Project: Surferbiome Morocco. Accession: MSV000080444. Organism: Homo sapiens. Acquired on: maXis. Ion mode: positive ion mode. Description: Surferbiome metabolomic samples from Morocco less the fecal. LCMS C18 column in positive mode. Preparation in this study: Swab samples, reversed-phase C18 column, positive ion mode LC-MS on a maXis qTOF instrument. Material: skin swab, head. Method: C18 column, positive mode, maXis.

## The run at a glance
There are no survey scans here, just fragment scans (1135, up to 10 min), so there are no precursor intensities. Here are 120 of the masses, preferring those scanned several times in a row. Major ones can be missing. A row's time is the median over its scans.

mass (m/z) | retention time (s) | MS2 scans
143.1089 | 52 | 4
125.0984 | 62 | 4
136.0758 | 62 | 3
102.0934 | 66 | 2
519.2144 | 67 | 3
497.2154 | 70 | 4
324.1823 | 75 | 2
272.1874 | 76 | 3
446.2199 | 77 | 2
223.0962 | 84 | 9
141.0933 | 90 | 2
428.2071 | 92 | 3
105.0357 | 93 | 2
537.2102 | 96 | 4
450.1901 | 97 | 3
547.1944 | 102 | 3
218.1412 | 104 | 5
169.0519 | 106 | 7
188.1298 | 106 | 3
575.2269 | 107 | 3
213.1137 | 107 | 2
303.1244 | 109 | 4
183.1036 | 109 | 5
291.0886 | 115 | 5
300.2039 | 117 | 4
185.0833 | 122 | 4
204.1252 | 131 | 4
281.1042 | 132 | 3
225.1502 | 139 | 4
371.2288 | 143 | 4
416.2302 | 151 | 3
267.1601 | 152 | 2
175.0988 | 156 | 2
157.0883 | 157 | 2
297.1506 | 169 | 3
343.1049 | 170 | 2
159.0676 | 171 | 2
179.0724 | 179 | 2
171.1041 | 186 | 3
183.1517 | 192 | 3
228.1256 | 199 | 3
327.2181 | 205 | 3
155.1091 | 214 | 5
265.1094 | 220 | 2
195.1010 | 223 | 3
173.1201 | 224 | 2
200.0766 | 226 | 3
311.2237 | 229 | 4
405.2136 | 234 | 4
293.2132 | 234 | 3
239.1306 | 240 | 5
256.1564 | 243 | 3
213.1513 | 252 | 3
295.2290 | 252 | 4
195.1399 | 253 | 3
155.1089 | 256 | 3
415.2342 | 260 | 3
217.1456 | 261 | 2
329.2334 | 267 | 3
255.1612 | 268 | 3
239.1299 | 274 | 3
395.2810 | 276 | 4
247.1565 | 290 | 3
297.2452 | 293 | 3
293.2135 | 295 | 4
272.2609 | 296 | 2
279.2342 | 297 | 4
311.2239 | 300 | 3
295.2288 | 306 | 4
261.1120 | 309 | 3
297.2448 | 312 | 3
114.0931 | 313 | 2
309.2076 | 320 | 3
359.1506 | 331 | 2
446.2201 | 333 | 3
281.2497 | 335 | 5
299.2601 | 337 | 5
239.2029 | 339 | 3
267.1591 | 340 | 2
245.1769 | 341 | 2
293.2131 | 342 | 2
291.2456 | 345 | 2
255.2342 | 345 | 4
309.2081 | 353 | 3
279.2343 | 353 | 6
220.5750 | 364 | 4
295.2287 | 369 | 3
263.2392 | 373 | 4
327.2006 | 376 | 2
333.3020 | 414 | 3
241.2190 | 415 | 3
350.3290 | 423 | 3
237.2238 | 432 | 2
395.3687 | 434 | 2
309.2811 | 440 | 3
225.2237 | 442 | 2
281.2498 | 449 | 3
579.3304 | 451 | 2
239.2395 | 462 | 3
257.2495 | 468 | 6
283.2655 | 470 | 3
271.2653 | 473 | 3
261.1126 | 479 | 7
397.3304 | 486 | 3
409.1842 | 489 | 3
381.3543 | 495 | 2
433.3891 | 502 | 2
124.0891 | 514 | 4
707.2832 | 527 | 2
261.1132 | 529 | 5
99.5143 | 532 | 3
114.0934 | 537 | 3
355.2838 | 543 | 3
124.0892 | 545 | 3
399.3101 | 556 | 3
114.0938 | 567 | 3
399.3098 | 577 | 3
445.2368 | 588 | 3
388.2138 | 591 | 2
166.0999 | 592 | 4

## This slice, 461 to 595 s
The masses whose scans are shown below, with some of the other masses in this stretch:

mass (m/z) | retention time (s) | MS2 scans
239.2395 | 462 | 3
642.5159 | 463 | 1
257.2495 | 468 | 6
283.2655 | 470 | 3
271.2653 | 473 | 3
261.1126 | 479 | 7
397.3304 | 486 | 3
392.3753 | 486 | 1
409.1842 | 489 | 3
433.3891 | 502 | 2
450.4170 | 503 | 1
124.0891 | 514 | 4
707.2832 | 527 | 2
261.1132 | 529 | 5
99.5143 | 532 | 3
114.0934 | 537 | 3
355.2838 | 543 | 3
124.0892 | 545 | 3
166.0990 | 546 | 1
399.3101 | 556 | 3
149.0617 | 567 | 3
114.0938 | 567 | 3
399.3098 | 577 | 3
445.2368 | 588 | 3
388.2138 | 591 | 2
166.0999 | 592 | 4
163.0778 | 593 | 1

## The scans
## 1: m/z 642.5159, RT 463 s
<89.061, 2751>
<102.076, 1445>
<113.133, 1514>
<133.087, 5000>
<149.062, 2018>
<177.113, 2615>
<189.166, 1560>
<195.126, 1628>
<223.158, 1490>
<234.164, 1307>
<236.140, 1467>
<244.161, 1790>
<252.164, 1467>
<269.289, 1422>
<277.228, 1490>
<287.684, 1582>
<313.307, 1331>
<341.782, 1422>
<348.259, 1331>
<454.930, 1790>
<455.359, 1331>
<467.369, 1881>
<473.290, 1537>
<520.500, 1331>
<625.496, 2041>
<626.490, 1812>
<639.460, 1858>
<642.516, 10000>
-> Ion formula probably C33H72NO10+. This spectrum alone may not be enough to confirm it.
Fragment ions:
- 642.516: precursor
- 626.490: C32H68NO10+
- 625.496: C33H69O10+
- 348.259: C21H34NO3+
- 269.289: C18H37O+
- 223.158: C10H23O5+
- 195.126: C8H19O5+
- 189.166: C14H21+
- 177.113: C8H17O4+
- 149.062: C9H9O2+
- 133.087: C6H13O3+
- 113.133: C8H17+
- 89.061: C4H9O2+

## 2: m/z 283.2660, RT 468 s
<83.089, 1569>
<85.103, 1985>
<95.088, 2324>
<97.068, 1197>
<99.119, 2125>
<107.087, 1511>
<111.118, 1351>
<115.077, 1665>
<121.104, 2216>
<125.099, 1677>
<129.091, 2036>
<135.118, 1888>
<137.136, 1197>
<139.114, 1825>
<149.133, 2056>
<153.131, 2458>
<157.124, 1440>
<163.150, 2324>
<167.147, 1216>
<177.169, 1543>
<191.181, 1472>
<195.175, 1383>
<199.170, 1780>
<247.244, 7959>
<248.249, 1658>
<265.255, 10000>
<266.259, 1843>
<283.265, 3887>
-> Composition C18H35O2+; not identified further.
Fragment ions:
- 283.265: precursor
- 265.255: C18H33O+
- 247.244: C18H31+
- 199.170: C12H23O2+
- 195.175: C13H23O+
- 157.124: C9H17O2+
- 149.133: C11H17+
- 139.114: C9H15O+
- 135.118: C10H15+
- 129.091: C7H13O2+
- 125.099: C8H13O+
- 115.077: C6H11O2+
- 111.118: C8H15+
- 107.087: C8H11+
- 99.119: C7H15+
- 95.088: C7H11+
- 85.103: C6H13+

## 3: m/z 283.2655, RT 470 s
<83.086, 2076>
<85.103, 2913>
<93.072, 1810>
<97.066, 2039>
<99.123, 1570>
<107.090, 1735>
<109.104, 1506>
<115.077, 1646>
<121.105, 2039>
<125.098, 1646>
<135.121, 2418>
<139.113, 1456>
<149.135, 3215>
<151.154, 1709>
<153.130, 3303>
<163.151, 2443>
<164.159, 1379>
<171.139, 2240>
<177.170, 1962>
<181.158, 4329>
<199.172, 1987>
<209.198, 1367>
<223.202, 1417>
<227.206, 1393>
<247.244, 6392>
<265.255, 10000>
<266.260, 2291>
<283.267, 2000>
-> Composition C18H35O2+; not identified further.
Fragment ions:
- 283.267: precursor
- 265.255: C18H33O+
- 247.244: C18H31+
- 199.172: C12H23O2+
- 171.139: C10H19O2+
- 153.130: C10H17O+
- 149.135: C11H17+
- 139.113: C9H15O+
- 125.098: C8H13O+
- 115.077: C6H11O2+
- 109.104: C8H13+
- 97.066: C6H9O+
- 85.103: C6H13+
- 83.086: C6H11+

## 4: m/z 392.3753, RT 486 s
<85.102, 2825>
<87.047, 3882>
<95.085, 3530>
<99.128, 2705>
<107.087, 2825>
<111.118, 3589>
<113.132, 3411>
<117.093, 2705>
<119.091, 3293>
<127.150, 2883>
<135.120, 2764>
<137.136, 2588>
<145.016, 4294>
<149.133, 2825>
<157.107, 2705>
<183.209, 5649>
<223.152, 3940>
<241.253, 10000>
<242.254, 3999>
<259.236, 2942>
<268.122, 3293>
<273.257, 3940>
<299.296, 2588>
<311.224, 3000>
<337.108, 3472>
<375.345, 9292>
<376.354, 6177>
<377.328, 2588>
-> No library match. Formula: undetermined. Small ions: 127.150 C9H19+, 113.132 C8H17+, 111.118 C8H15+, 85.102 C6H13+.

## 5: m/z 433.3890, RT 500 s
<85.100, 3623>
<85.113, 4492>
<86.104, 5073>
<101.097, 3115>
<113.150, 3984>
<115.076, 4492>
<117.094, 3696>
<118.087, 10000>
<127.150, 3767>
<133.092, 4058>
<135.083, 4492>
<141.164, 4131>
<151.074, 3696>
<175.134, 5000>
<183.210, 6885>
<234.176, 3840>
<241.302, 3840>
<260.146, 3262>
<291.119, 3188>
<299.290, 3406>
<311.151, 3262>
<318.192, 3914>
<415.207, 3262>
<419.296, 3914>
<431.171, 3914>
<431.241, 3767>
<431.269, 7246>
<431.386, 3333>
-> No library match. Formula: undetermined. Small ions: 141.164 C10H21+, 127.150 C9H19+, 118.087 C5H12NO2+.

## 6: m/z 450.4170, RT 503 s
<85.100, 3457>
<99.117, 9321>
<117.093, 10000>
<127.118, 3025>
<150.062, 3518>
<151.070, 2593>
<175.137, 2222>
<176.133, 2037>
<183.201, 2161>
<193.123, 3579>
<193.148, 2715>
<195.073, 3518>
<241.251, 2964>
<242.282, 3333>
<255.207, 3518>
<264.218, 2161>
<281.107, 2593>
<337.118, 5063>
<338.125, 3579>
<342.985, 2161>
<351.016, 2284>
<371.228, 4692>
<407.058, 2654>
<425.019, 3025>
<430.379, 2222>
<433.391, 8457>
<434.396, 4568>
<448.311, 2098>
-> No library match. Formula: undetermined. Losses from the precursor: NH3 to 433.391. Small ions: 99.117 C7H15+.

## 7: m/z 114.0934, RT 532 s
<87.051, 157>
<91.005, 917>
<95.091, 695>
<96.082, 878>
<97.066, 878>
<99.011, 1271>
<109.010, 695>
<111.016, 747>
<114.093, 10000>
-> C6H12NO+; most likely C6H11NO as [M+H]+. No structure assigned.

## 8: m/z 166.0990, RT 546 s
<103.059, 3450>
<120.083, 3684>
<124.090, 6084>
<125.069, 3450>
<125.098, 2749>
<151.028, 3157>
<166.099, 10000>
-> Ion formula probably C8H12N3O+. This scan alone may not settle the call.

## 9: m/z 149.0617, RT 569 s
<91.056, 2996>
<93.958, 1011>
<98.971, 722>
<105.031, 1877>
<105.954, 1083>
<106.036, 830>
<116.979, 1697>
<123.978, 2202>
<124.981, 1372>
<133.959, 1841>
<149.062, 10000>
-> Ion formula probably C9H9O2+. This scan alone may not settle the call.

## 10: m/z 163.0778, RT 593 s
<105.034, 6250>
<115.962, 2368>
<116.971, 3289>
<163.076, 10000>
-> Ion formula probably C10H11O2+. Possibly formed in the source.
Fragment ions:
- 163.076: precursor
- 105.034: C7H5O+

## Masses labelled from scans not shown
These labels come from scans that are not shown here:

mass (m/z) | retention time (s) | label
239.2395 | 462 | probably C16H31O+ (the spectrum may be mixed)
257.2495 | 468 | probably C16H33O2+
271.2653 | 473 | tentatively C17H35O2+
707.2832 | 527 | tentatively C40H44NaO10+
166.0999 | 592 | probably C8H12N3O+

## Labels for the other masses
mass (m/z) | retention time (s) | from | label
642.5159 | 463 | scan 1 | tentatively C33H72NO10+
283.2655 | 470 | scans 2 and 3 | C18H35O2+
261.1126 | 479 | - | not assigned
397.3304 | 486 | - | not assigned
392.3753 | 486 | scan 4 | not assigned
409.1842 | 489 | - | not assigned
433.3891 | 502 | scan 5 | not assigned
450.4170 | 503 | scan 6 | not assigned
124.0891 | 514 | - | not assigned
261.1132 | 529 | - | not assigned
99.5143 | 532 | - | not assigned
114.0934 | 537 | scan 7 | probably C6H11NO [M+H]+
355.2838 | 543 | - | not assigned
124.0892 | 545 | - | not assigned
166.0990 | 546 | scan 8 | tentatively C8H12N3O+
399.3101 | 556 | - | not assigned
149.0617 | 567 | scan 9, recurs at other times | tentatively C9H9O2+ (perhaps background, or a peak's tail)
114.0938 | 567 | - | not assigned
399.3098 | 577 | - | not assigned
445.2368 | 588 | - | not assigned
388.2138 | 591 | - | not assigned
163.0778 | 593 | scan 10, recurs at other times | tentatively C10H11O2+ (perhaps background, or a peak's tail)